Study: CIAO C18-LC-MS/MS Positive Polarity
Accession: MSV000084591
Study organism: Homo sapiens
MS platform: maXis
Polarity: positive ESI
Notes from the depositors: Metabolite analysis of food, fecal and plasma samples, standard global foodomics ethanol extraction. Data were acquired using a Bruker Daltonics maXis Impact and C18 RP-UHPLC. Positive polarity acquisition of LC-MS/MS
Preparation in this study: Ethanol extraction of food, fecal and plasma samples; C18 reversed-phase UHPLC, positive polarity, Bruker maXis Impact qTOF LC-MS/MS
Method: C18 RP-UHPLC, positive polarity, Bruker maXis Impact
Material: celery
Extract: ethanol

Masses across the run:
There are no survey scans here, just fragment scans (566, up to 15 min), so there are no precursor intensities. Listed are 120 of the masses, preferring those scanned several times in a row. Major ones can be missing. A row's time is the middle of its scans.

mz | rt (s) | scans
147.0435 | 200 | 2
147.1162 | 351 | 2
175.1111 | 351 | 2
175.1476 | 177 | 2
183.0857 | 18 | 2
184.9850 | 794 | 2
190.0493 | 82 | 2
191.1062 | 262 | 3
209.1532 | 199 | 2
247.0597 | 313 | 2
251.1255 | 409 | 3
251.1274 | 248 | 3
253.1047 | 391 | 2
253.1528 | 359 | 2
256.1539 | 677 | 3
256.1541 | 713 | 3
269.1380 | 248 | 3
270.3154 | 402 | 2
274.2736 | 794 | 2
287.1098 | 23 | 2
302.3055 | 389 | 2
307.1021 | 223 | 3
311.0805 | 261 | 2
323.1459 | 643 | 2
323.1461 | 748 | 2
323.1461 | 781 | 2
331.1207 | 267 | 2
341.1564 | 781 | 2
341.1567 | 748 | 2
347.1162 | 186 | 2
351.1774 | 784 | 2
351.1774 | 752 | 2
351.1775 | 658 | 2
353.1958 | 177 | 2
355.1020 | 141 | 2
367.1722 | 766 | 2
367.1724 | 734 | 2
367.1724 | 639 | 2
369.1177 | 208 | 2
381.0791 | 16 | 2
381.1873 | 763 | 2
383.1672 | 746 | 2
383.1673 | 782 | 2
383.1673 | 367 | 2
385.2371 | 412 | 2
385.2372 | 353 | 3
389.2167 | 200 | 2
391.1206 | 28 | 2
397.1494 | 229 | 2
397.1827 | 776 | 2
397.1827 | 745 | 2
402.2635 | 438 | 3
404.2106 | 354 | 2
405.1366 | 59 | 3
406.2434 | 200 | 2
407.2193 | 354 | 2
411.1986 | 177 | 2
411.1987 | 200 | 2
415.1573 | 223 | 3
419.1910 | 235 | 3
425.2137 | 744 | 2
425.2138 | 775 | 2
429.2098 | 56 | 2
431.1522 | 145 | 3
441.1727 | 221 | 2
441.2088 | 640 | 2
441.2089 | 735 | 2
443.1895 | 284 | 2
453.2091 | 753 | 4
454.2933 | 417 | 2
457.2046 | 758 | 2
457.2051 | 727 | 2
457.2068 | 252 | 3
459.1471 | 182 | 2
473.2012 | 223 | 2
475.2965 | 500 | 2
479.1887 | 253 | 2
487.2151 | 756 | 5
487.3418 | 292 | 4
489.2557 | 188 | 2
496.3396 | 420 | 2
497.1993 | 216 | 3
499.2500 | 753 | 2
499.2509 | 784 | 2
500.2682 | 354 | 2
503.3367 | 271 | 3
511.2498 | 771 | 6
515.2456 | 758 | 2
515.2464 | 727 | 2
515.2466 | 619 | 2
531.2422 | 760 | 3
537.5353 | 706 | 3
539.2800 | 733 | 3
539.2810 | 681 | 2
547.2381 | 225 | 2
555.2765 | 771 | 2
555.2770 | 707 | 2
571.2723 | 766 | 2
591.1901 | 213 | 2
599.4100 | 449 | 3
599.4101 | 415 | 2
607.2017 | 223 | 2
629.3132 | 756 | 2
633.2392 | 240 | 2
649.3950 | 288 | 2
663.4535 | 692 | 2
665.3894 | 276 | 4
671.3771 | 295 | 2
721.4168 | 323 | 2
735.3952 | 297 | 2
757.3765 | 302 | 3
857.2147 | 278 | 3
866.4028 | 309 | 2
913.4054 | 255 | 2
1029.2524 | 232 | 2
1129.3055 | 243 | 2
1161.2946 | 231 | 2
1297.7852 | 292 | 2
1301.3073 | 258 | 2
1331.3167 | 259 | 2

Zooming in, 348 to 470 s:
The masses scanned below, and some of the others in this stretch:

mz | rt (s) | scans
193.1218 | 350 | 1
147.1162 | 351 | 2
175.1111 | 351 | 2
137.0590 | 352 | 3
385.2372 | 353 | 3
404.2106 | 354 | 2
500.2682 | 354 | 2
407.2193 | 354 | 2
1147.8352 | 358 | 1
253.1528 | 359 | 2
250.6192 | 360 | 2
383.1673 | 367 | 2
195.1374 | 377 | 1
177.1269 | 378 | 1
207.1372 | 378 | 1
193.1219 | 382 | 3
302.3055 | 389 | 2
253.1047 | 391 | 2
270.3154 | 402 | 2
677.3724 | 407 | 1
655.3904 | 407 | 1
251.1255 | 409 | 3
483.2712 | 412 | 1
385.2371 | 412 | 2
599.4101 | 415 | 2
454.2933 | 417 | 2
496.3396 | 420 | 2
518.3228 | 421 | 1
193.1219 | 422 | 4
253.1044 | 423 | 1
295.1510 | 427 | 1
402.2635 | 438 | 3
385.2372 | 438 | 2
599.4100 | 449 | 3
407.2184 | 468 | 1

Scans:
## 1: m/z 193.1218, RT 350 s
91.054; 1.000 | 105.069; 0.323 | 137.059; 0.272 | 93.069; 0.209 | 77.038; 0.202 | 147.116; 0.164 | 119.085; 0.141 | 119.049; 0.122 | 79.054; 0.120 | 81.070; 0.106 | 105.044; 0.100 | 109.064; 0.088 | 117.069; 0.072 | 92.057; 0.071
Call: Assigned product ions: 105.069 C8H9+, 93.069 C7H9+, 91.054 C7H7+. Composition C12H17O2+; not identified further.

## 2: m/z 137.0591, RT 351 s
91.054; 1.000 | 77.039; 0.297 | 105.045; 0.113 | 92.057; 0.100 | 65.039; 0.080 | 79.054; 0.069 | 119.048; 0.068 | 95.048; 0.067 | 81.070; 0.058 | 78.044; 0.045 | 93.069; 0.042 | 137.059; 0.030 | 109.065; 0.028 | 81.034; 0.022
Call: Assigned ions: 91.054 C7H7+, 77.039 C6H5+. Composition C8H9O2+; not identified further. Possibly formed in the source.

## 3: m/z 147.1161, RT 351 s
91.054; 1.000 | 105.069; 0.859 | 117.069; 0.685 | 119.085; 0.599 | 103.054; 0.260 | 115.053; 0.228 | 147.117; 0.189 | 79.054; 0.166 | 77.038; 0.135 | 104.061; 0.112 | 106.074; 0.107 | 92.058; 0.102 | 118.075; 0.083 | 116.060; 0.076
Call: Fragment formulas: 119.085 C9H11+, 117.069 C9H9+, 105.069 C8H9+, 91.054 C7H7+. Composition C11H15+; not identified further.

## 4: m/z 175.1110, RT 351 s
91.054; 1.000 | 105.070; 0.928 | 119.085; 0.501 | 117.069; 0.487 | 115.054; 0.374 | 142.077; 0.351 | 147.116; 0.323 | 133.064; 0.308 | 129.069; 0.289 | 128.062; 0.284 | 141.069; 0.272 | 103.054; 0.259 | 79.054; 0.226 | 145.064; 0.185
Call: Peaks explained: 119.085 C9H11+, 105.070 C8H9+, 91.054 C7H7+. Composition C12H15O+; not identified further.

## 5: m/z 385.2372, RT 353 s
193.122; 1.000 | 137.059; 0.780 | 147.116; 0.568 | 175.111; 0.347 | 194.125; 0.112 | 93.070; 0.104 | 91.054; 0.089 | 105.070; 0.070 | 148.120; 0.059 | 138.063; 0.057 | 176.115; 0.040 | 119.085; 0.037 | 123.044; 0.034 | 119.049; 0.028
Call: Composition C24H33O4+; not identified further.

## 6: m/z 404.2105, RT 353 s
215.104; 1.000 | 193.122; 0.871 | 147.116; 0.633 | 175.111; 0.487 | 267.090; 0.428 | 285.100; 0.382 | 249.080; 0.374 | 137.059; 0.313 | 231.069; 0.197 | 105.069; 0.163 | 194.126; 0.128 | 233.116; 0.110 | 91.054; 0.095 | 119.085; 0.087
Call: Low-mass fragments fit 147.116 C11H15+, 119.085 C9H11+, 105.069 C8H9+, 91.054 C7H7+.

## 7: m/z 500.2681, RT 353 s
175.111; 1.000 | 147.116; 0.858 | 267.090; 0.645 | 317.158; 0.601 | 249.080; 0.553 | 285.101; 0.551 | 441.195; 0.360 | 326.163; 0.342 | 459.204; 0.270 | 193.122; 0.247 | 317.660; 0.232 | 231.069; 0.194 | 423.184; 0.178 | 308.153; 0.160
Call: Neutral losses: C3H9N to 441.195. Low-mass fragments fit 147.116 C11H15+.

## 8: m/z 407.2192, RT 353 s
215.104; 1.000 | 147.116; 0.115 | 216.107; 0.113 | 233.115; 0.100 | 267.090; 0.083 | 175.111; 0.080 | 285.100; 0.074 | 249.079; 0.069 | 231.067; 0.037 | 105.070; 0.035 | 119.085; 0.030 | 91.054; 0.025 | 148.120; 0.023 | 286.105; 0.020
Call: Fragments: 215.104 C12H16NaO2+, 147.116 C11H15+. Composition C24H32NaO4+; not identified further.

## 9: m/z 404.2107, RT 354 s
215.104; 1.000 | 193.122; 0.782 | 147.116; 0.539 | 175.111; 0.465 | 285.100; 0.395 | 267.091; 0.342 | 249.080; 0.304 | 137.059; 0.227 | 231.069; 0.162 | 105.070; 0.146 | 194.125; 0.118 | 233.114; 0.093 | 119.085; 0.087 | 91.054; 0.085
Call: Low-mass fragments fit 147.116 C11H15+, 119.085 C9H11+, 105.070 C8H9+, 91.054 C7H7+.

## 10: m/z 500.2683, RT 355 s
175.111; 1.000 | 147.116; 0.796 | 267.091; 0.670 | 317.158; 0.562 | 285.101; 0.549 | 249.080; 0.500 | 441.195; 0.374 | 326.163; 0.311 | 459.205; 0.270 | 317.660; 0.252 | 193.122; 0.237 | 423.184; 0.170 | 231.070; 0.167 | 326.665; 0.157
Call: Neutral losses: C3H9N to 441.195. Low-mass fragments fit 147.116 C11H15+.

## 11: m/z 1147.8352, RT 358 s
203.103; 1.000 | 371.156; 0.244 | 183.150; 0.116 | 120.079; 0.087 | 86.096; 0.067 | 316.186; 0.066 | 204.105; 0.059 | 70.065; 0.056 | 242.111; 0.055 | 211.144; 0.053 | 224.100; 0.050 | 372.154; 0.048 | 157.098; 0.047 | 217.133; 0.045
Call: Low-mass fragments fit 86.096 C5H12N+, 70.065 C4H8N+.

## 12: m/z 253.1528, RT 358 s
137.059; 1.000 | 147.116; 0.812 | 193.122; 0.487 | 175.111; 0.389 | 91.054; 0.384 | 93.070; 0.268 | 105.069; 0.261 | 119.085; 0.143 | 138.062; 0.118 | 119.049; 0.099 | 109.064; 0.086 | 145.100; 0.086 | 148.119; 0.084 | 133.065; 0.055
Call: Low-mass fragments fit 147.116 C11H15+, 119.085 C9H11+, 105.069 C8H9+, 93.070 C7H9+, 91.054 C7H7+. Commonly read as 91.054 (benzyl or tropylium), though other structures fit.

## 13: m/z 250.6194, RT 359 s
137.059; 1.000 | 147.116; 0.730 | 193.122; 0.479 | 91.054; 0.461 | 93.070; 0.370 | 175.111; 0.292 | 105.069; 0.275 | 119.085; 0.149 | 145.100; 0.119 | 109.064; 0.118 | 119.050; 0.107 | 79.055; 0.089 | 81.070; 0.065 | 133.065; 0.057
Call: Unassigned.

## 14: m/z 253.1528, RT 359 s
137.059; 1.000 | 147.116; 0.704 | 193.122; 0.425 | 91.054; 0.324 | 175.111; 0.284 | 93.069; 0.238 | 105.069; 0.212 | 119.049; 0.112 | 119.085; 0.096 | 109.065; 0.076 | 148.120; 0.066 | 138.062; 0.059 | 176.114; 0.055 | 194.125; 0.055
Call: Low-mass fragments fit 147.116 C11H15+, 119.085 C9H11+, 105.069 C8H9+, 93.069 C7H9+, 91.054 C7H7+. Commonly read as 91.054 (benzyl or tropylium), though other structures fit.

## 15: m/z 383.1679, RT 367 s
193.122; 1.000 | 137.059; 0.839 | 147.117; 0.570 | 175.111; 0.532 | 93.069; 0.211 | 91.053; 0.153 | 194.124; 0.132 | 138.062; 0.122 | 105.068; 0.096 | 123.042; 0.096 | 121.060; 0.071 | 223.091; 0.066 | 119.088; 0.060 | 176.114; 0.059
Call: Low-mass fragments fit 147.117 C11H15+, 93.069 C7H9+, 91.053 C7H7+. Commonly read as 91.053 (benzyl or tropylium), though other structures fit.

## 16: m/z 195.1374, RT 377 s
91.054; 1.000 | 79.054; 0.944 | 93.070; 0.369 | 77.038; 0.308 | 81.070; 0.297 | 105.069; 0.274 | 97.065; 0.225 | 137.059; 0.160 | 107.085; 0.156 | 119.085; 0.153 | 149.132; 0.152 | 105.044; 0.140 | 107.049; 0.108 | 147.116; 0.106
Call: Assigned product ions: 93.070 C7H9+, 91.054 C7H7+, 79.054 C6H7+. Composition C12H19O2+; not identified further.

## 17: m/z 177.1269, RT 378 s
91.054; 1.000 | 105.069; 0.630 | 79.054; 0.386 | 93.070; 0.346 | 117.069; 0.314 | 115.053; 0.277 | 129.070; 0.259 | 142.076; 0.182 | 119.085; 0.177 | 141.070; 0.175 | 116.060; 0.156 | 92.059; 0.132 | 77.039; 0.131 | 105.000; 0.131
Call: Assigned product ions: 105.069 C8H9+, 93.070 C7H9+, 91.054 C7H7+, 79.054 C6H7+. Composition C12H17O+; not identified further.

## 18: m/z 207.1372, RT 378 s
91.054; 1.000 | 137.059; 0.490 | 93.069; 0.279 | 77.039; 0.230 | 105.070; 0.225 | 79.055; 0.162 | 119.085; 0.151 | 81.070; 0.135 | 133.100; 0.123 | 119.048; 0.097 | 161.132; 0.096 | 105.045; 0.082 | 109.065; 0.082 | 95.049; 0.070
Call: Fragments: 119.085 C9H11+, 105.070 C8H9+, 93.069 C7H9+, 91.054 C7H7+, 81.070 C6H9+, 77.039 C6H5+. Likely formula C13H18O2 ([M+H]+, ion C13H19O2+).

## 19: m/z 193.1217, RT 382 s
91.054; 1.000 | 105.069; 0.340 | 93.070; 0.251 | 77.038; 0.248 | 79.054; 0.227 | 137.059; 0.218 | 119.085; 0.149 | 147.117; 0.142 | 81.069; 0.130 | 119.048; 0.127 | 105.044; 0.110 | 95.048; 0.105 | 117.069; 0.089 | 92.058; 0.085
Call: Neutral losses: CH2O2 to 147.117. Fragment formulas: 119.085 C9H11+, 105.069 C8H9+, 93.070 C7H9+, 91.054 C7H7+, 79.054 C6H7+, 77.038 C6H5+. [M+H]+ of C12H16O2; a weak lead is Senkyunolide A, CCCCC1OC(=O)C2=C1CCC=C2 or something close to it.
Structure candidates for C12H16O2 [M+H]+, most likely first:
  Senkyunolide A, CCCCC1OC(=O)C2=C1CCC=C2: 35%
  3-butan-2-yl-4,5-dihydro-3H-2-benzofuran-1-one, CCC(C)C1OC(=O)C2=C1CCC=C2: 5%
  something else: 60%

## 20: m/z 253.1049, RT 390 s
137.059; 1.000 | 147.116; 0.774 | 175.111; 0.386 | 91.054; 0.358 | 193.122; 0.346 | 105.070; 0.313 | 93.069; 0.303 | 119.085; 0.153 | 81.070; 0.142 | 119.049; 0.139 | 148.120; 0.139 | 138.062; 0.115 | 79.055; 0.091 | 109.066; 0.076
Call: Low-mass fragments fit 147.116 C11H15+, 119.085 C9H11+, 105.070 C8H9+, 93.069 C7H9+, 91.054 C7H7+. Commonly read as 91.054 (benzyl or tropylium), though other structures fit.

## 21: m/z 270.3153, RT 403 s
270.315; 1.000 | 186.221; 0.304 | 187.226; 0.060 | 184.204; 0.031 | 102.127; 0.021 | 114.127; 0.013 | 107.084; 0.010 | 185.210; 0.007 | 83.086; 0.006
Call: Assigned product ions: 186.221 C12H28N+, 114.127 C7H16N+, 102.127 C6H16N+. Composition C18H40N+; not identified further. Class: Organonitrogen compounds.

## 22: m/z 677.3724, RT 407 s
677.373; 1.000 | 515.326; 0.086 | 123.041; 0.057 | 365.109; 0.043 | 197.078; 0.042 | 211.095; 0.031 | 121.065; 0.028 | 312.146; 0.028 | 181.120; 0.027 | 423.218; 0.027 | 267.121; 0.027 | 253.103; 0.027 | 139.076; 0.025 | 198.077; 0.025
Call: Low-mass fragments fit 121.065 C8H9O+.

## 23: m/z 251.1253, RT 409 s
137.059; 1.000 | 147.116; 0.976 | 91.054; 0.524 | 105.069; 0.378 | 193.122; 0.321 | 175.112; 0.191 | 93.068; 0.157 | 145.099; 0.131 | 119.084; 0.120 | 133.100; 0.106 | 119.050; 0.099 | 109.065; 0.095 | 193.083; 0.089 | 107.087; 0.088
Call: Neutral losses: C5H8O4 to 119.084. Low-mass fragments fit 133.100 C10H13+, 91.054 C7H7+. Commonly read as 91.054 (benzyl or tropylium), though other structures fit. Tentative formulas, best first: C12H18F3O2+ 0.09.

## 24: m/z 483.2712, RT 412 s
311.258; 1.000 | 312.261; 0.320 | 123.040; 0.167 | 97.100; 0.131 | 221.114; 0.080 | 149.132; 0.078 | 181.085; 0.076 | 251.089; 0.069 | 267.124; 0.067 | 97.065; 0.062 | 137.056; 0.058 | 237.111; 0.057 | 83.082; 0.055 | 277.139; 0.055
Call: Low-mass fragments fit 149.132 C11H17+, 97.065 C6H9O+.

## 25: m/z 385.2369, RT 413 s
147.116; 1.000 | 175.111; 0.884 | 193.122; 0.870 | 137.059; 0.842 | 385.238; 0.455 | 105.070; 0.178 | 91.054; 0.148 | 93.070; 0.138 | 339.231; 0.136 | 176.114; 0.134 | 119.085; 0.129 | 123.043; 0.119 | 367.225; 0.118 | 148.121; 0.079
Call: Composition C24H33O4+; not identified further.

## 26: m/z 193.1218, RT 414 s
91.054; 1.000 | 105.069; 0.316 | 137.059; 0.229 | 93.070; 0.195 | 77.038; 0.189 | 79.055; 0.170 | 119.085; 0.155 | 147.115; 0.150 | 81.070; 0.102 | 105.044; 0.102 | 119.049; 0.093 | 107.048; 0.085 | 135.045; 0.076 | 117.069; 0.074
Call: Composition C12H17O2+; not identified further.

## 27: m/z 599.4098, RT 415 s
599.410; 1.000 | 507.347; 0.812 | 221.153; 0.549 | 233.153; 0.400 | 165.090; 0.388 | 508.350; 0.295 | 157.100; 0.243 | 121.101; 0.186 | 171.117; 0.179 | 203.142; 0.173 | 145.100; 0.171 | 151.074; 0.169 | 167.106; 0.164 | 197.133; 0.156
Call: Fragments: 507.347 C33H47O4+, 233.153 C15H21O2+, 221.153 C14H21O2+. Ion formula probably C40H55O4+.

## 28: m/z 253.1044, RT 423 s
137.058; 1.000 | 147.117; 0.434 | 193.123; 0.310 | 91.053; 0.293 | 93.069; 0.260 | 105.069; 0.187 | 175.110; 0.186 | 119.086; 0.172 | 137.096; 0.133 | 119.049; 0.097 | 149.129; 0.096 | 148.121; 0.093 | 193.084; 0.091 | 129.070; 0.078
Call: Ion formula probably C11H18NaO5+. The call may need more than this one scan.

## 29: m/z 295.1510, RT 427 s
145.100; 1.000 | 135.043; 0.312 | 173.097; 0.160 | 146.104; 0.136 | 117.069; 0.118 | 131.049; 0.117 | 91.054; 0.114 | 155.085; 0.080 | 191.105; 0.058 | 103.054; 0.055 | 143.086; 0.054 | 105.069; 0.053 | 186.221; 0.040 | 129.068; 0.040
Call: Low-mass fragments fit 155.085 C12H11+, 145.100 C11H13+, 117.069 C9H9+, 103.054 C8H7+, 91.054 C7H7+.

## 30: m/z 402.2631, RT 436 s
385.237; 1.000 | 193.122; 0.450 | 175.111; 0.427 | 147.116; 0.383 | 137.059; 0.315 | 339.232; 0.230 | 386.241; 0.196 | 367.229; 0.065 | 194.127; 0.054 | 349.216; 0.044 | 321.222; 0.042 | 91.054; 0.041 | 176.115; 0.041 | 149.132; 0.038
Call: Fragment formulas: 385.237 C24H33O4+, 193.122 C12H17O2+, 175.111 C12H15O+, 147.116 C11H15+. Composition C24H36NO4+; not identified further.

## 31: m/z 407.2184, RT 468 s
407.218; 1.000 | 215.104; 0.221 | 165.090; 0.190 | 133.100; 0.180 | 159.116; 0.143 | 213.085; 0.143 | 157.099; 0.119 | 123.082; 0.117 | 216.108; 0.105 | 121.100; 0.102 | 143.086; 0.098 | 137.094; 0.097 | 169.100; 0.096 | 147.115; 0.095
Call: Low-mass fragments fit 159.116 C12H15+, 133.100 C10H13+.

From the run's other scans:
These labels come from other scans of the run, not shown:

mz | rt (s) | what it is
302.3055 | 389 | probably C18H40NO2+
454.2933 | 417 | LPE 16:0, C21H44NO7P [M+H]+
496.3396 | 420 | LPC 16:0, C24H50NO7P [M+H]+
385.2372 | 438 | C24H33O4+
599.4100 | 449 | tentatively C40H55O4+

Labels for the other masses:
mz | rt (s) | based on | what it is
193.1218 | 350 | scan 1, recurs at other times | C12H17O2+ (perhaps background, or a peak's tail)
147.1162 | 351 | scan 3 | C11H15+
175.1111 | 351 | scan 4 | C12H15O+
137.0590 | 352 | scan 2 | C8H9O2+
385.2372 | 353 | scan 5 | C24H33O4+
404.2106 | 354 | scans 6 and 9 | no label
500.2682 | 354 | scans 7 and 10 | no label
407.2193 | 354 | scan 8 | C24H32NaO4+
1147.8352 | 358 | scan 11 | no label
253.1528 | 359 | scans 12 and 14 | no label
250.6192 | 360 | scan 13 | no label
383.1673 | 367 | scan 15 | no label
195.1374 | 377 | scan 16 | C12H19O2+
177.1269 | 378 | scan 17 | C12H17O+
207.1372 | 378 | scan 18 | probably C13H18O2 [M+H]+
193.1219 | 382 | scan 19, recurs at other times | tentatively Senkyunolide A or an isomer, C12H16O2 [M+H]+ (perhaps background, or a peak's tail)
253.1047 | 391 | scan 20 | no label
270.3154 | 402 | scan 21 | C18H40N+
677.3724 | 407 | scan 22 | no label
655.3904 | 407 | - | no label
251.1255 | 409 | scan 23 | no label
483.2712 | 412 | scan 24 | no label
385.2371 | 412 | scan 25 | C24H33O4+
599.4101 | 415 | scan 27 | tentatively C40H55O4+
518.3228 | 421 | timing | probably [M+Na]+ of the molecule that gives 496.3396 (LPC 16:0)
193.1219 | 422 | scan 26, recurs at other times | C12H17O2+ (perhaps background, or a peak's tail)
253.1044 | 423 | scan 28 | tentatively C11H18NaO5+
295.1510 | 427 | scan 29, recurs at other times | no label (perhaps background, or a peak's tail)
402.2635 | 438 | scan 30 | C24H36NO4+
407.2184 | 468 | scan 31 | no label

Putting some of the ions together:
- At 420 s, 2 masses probably come from one molecule, LPC 16:0 (C24H50NO7P): 496.3396 [M+H]+ and 518.3228 [M+Na]+.